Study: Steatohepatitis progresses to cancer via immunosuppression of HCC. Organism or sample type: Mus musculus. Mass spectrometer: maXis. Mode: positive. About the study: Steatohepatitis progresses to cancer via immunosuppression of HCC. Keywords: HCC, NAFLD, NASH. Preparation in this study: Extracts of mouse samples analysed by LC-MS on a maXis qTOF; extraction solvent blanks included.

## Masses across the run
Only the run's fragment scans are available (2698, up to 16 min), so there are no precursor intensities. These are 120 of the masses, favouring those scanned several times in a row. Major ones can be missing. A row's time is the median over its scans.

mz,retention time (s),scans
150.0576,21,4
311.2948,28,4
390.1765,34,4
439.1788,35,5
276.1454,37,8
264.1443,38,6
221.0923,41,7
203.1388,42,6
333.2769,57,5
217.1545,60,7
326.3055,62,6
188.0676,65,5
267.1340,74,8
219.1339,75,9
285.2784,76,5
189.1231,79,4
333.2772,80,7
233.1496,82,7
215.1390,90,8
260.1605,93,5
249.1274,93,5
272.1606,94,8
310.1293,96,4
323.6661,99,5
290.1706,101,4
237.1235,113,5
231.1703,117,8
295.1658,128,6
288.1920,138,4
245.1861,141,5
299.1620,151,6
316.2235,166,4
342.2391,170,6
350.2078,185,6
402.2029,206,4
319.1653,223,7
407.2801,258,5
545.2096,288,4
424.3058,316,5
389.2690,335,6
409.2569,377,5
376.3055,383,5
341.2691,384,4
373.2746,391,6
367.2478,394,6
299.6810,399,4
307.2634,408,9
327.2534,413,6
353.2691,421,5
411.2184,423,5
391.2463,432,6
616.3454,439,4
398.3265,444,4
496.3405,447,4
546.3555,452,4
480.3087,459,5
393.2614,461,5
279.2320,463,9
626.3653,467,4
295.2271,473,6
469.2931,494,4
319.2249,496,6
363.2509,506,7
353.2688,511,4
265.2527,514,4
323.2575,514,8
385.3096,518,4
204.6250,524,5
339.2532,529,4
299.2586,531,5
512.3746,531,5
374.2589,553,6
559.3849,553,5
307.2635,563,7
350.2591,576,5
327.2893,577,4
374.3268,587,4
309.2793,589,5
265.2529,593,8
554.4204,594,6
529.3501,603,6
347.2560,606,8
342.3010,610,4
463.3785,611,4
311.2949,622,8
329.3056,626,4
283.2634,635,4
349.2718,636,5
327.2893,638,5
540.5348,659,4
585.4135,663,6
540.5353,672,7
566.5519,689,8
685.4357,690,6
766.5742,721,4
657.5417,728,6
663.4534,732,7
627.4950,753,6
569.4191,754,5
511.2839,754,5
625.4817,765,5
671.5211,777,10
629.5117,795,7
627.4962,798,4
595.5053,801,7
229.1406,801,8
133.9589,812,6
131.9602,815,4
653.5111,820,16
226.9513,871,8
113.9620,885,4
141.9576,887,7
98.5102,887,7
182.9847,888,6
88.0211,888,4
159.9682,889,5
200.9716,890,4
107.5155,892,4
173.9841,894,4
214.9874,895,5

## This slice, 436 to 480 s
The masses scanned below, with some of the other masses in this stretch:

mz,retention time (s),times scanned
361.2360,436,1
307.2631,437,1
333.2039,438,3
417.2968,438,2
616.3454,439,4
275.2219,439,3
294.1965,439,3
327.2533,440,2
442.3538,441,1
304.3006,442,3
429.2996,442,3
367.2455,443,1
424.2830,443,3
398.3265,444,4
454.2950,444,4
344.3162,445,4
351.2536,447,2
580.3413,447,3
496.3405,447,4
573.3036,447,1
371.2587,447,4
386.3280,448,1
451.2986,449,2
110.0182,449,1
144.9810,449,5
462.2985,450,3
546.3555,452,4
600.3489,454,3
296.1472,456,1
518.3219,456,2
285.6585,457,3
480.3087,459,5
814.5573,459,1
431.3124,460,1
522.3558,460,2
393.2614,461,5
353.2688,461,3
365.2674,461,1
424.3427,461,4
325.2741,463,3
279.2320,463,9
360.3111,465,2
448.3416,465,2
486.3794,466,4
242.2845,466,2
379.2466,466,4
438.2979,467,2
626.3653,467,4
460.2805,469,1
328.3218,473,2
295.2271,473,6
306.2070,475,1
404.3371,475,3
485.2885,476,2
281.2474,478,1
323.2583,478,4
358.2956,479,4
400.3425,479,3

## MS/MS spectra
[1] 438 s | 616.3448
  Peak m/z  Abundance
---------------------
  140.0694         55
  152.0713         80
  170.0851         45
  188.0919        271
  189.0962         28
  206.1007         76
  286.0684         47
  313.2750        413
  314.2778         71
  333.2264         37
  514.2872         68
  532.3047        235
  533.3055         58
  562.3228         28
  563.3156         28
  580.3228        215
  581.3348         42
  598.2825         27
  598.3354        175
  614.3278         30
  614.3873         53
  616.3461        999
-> Ion C27H55NO12P+, likely [M+H]+ of C27H54NO12P; structure open.
Candidates for C27H54NO12P [M+H]+, with the chance of each:
- CCCCCCCCCCCCCCCC(=O)OCC(O)COP(=O)(O)OCCNCC1(O)OCC(O)C(O)C1O 0.34
- CCCCCCCCCCCCCCCC(=O)OC(CO)COP(=O)(O)OCCNCC1(O)OCC(O)C(O)C1O 0.12
- something else 0.54
Annotated peaks:
- m/z 140.0694 C7H10NO2+
- m/z 188.0919 C8H14NO4+
- m/z 206.1007 C8H16NO5+
- m/z 286.0684 C8H17NO8P+
- m/z 313.2750 C22H35N+•
- m/z 333.2264 C17H33O6+
- m/z 563.3156 C24H52O12P+ (loss of C3H3N)
- m/z 580.3228 C27H51NO10P+ (loss of 2 H2O)
- m/z 598.3354 C27H53NO11P+ (loss of H2O)
- m/z 616.3461 precursor

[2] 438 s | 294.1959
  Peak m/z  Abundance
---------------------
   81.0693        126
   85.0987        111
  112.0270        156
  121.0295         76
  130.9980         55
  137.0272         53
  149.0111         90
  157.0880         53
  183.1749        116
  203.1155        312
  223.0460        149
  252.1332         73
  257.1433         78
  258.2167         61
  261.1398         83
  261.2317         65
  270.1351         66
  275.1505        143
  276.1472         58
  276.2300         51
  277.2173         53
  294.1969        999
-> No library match. Formula: undetermined. Low-mass fragments fit 81.0693 C6H9+.

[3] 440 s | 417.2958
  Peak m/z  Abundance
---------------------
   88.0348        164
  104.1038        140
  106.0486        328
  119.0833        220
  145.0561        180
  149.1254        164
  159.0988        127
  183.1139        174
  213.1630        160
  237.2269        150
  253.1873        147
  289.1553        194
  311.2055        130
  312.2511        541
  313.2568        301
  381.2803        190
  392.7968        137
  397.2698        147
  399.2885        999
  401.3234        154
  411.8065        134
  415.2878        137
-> Best ion formula, uncertain: C21H41N2O6+. A better scan would help confirm this.

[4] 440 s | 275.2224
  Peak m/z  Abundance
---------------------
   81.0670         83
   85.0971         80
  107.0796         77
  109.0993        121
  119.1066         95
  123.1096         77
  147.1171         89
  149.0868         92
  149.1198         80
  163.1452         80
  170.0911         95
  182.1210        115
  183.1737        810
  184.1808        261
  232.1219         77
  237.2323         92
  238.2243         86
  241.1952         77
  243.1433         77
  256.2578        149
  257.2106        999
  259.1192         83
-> Tentatively the lipid MG 12:0 (C15H30O4, [M+H]+).
Annotated peaks:
- m/z 119.1066 C6H15O2+
- m/z 147.1171 C11H15+
- m/z 183.1737 C12H23O+ (loss of C3H8O3)
- m/z 257.2106 C15H29O3+ (loss of H2O)

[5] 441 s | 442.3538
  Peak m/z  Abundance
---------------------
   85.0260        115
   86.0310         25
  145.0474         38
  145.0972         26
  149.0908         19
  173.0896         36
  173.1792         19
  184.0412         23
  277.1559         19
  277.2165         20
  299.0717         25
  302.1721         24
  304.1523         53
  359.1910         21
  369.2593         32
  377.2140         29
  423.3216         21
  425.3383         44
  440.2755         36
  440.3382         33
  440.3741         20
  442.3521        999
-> Best ion formula, uncertain: C25H48NO5+. A better scan would help confirm this.

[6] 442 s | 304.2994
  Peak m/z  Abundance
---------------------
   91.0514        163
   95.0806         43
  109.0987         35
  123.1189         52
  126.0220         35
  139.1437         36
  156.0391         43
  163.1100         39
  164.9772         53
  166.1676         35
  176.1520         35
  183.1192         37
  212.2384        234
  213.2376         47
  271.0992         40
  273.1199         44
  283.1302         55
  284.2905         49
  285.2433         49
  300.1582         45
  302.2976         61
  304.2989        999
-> Best ion formula, uncertain: C21H38N+.

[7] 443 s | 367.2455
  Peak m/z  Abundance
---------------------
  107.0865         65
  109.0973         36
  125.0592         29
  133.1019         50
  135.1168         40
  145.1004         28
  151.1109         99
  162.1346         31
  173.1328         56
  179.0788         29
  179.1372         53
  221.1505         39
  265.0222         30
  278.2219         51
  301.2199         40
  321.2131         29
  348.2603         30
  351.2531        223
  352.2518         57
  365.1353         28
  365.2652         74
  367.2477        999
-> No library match. Formula: undetermined. Low-mass fragments fit 145.1004 C11H13+, 135.1168 C10H15+, 125.0592 C7H9O2+.

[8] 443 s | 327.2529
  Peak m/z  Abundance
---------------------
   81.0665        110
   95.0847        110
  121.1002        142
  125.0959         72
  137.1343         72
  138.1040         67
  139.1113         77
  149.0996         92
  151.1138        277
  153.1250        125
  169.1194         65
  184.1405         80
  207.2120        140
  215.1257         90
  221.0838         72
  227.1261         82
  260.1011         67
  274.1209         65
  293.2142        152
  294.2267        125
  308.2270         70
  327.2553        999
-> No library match. Formula: undetermined. Low-mass fragments fit 139.1113 C9H15O+, 125.0959 C8H13O+, 121.1002 C9H13+, 95.0847 C7H11+.

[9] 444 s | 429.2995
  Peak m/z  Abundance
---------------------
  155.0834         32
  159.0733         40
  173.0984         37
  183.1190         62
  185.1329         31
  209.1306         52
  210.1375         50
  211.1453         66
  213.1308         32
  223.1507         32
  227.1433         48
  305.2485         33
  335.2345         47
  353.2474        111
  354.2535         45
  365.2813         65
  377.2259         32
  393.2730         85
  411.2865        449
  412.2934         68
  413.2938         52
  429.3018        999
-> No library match. Formula: undetermined. Neutral losses: H2O to 411.2865, CH2O2 + H2O to 365.2813.

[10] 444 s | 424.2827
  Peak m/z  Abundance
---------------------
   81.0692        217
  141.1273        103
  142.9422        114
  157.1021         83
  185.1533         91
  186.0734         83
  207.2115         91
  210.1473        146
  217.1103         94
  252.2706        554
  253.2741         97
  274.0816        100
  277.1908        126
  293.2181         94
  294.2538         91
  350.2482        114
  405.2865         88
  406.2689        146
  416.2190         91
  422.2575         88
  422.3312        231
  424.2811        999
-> Best ion formula, uncertain: C20H43NO6P+. A better scan would help confirm this.

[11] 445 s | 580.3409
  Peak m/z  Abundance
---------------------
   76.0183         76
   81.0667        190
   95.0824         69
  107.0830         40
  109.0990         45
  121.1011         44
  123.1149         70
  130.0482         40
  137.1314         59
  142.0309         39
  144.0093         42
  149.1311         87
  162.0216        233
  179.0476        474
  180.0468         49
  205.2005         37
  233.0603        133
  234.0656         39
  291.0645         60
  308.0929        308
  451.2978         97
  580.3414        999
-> [M+H]+ of C30H49N3O6S; a weak lead is CC(C)=CCCC(C)=CCCC(C)=CCCC(C)=CCSCC(NC(=O)CCC(N)C(=O)O)C(=O)NCC(=O)O or something close to it.
Annotated peaks:
- m/z 121.1011 C9H13+
- m/z 137.1314 C10H17+
- m/z 142.0309 C6H8NOS+
- m/z 149.1311 C11H17+
- m/z 162.0216 C5H8NO3S+
- m/z 180.0468 C9H10NOS+
- m/z 233.0603 C11H11N3OS+•
- m/z 308.0929 C15H18NO4S+
- m/z 451.2978 C25H43N2O3S+
- m/z 580.3414 precursor

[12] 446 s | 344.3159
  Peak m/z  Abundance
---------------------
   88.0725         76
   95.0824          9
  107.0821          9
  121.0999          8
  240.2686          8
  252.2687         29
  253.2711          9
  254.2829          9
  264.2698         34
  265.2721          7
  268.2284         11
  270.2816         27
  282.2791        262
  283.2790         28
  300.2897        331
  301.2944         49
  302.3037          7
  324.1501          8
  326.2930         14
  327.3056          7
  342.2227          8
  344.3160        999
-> Composition C20H42NO3+; not identified further. A better scan would help confirm this.
Annotated peaks:
- m/z 252.2687 C17H34N+ (loss of C3H8O3)
- m/z 282.2791 C18H36NO+ (loss of C2H6O2)
- m/z 300.2897 C18H38NO2+ (loss of C2H4O)
- m/z 344.3160 precursor

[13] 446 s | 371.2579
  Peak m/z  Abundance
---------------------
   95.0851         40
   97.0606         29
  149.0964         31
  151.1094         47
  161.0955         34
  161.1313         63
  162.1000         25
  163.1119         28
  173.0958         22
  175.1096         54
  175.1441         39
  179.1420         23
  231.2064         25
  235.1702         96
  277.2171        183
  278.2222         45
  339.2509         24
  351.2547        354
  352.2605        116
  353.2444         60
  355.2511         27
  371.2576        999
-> Composition C24H35O3+; not identified further. A better scan would help confirm this.

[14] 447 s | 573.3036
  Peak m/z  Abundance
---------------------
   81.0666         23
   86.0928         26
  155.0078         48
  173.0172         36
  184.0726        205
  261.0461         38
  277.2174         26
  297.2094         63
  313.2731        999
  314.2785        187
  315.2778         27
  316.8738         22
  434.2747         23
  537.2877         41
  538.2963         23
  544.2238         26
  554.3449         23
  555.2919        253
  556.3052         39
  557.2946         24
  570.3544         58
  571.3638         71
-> Tentatively the lipid LPI 16:0 (C25H49O12P, [M+H]+). A better scan would help confirm this.
Annotated peaks:
- m/z 313.2731 C19H37O3+
- m/z 555.2919 C25H48O11P+ (loss of H2O)

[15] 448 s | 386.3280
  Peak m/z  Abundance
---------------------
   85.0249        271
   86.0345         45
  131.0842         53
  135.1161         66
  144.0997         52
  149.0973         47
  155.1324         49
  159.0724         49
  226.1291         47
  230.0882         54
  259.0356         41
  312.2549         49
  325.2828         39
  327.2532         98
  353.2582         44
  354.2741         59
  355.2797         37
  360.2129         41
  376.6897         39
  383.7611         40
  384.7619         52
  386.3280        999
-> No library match. Formula: undetermined. Neutral losses: C3H9N to 327.2532. Low-mass fragments fit 135.1161 C10H15+.

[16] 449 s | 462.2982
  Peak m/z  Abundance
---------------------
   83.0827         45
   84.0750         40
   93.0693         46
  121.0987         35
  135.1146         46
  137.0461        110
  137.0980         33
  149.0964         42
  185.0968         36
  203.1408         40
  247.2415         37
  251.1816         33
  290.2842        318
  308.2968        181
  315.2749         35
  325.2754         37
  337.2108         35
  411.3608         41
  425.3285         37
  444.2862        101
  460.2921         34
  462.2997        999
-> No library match. Formula: undetermined. Neutral losses: H2O to 444.2862. Low-mass fragments fit 93.0693 C7H9+.

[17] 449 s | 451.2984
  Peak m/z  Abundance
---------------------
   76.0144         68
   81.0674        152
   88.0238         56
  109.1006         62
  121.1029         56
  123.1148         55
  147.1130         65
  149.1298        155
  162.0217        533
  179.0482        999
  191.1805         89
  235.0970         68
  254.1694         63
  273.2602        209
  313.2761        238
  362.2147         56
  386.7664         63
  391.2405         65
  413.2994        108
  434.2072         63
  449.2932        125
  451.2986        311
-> Best ion formula, uncertain: C25H43N2O3S+.
Candidates for C25H42N2O3S [M+H]+, with the chance of each:
- S-[(2E,6E,10E)-geranylgeranyl]-cysteinylglycine, CC(C)=CCCC(C)=CCCC(C)=CCCC(C)=CCSCC(N)C(=O)NCC(=O)O 0.38
- something else 0.62
Annotated peaks:
- m/z 109.1006 C8H13+
- m/z 147.1130 C6H15N2O2+
- m/z 162.0217 C5H8NO3S+
- m/z 273.2602 C17H37S+
- m/z 313.2761 C22H35N+•
- m/z 362.2147 C21H32NO2S+ (loss of C4H11NO)
- m/z 391.2405 C22H35N2O2S+ (loss of C3H8O)

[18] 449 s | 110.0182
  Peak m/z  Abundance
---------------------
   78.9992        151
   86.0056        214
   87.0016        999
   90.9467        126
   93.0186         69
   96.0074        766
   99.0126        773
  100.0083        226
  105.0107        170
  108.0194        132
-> Likely inorganic or metal-containing ion.

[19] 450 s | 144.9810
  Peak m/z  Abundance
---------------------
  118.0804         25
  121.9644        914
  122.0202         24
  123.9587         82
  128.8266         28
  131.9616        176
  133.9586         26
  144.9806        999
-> Likely inorganic or metal-containing ion.

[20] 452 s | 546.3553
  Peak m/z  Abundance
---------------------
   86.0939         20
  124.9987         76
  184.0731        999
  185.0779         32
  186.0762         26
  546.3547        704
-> Composition C28H53NO7P+; not identified further. Class: Glycerophospholipids.
Annotated peaks:
- m/z 124.9987 C2H6O4P+
- m/z 184.0731 C5H15NO4P+
- m/z 546.3547 precursor

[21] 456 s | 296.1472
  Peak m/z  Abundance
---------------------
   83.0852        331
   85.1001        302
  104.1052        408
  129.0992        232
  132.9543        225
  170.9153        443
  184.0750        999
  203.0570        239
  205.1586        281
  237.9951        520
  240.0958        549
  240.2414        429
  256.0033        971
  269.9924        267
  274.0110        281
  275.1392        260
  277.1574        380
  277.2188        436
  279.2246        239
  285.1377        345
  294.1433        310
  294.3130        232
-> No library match. Formula: undetermined. Low-mass fragments fit 85.1001 C6H13+, 83.0852 C6H11+.

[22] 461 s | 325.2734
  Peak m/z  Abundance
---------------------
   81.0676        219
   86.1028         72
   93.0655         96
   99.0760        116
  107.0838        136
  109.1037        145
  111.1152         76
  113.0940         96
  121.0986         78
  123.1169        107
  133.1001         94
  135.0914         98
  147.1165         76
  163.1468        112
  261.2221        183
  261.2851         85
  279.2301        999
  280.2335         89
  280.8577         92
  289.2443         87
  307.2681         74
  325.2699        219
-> Composition C20H37O3+; not identified further.
Annotated peaks:
- m/z 123.1169 C9H15+
- m/z 133.1001 C10H13+
- m/z 147.1165 C11H15+
- m/z 163.1468 C12H19+
- m/z 279.2301 C18H31O2+ (loss of C2H6O)
- m/z 325.2699 precursor

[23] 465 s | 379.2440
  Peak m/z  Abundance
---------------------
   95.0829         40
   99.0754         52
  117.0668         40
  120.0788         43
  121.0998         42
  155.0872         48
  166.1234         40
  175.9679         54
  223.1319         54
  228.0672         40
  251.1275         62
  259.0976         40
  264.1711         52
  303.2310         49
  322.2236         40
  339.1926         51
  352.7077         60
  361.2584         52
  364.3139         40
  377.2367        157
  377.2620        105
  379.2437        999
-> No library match. Formula: undetermined.

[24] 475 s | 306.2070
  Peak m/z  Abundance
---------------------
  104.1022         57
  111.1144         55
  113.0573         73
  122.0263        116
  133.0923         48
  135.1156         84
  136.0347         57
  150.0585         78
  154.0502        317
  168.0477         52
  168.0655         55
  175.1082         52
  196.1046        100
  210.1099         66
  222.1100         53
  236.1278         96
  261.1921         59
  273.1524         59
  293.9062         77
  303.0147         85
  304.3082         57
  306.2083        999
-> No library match. Formula: undetermined. Low-mass fragments fit 168.0655 C8H10NO3+, 135.1156 C10H15+.

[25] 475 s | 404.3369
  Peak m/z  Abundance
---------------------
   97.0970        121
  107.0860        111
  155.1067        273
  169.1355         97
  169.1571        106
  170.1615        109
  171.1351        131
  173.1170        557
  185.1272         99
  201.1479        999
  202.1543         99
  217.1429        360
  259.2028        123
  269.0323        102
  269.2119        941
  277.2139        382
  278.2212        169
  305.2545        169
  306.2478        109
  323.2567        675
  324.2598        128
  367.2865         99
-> Best ion formula, uncertain: C22H46NO5+.
Candidates for C22H42O5 [M+NH4]+, with the chance of each:
- 3-(10-hydroxydecanoyloxy)dodecanoic acid, CCCCCCCCCC(CC(=O)O)OC(=O)CCCCCCCCCO 0.10
- something else 0.90
Annotated peaks:
- m/z 107.0860 C8H11+
- m/z 155.1067 C9H15O2+
- m/z 173.1170 C9H17O3+
- m/z 201.1479 C11H21O3+
- m/z 217.1429 C11H21O4+
- m/z 323.2567 C20H35O3+

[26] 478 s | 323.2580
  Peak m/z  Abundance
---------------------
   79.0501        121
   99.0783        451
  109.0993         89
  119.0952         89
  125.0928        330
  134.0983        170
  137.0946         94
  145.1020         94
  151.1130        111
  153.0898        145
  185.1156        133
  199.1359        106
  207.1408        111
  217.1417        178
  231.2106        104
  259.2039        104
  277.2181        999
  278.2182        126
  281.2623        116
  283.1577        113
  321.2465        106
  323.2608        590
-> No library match. Formula: undetermined.

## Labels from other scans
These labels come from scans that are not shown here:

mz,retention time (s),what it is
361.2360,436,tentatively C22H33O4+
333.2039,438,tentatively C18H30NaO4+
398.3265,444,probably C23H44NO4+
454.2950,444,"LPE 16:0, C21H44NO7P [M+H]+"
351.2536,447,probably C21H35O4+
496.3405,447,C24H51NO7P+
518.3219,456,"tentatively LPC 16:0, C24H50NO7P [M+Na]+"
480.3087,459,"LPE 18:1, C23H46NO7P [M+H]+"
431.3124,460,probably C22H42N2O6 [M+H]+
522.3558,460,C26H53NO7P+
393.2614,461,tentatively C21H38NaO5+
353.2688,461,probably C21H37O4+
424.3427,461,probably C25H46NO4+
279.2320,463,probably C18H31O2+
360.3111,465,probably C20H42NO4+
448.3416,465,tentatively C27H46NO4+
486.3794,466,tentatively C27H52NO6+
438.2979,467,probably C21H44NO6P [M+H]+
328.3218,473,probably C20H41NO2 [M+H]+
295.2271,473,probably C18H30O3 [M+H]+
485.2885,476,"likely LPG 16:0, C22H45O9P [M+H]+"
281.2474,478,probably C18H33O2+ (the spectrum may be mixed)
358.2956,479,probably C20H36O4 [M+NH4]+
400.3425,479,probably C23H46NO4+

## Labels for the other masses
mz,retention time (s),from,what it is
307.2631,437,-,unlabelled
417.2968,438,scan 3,tentatively C21H41N2O6+
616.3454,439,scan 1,probably C27H54NO12P [M+H]+
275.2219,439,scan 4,"tentatively MG 12:0, C15H30O4 [M+H]+"
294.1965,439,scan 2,unlabelled
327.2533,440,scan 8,unlabelled
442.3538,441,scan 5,tentatively C25H48NO5+
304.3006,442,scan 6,tentatively C21H38N+
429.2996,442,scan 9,unlabelled
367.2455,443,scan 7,unlabelled
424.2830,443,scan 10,tentatively C20H43NO6P+
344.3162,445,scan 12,probably C20H42NO3+
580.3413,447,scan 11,"tentatively CC(C)=CCCC(C)=CCCC(C)=CCCC(C)=CCSCC(NC(=O)CCC(N)C(=O)O)C(=O)NCC(=O)O or an isomer, C30H49N3O6S [M+H]+"
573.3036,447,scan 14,"tentatively LPI 16:0, C25H49O12P [M+H]+"
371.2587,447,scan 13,probably C24H35O3+
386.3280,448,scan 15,unlabelled
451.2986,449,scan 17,tentatively C25H43N2O3S+
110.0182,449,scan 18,probably an inorganic or metal-containing ion
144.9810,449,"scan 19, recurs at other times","probably an inorganic or metal-containing ion (perhaps background, or a peak's tail)"
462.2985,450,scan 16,unlabelled
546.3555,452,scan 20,C28H53NO7P+
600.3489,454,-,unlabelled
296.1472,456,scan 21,unlabelled
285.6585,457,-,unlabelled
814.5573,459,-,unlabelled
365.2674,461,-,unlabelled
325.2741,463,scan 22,C20H37O3+
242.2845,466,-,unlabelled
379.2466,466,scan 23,unlabelled
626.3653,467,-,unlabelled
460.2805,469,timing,probably [M+Na]+ of the molecule that gives 438.2979 (C21H44NO6P)
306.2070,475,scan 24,unlabelled
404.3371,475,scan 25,tentatively C22H46NO5+
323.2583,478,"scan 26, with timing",probably [M+H-H2O]+ of the molecule that gives 358.2956 (C20H36O4)

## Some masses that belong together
- At 467 s, 2 masses probably come from one molecule, C21H44NO6P: 438.2979 [M+H]+ and 460.2805 [M+Na]+.
- At 479 s, 2 masses probably come from one molecule, C20H36O4: 358.2956 [M+NH4]+ and 323.2583 [M+H-H2O]+.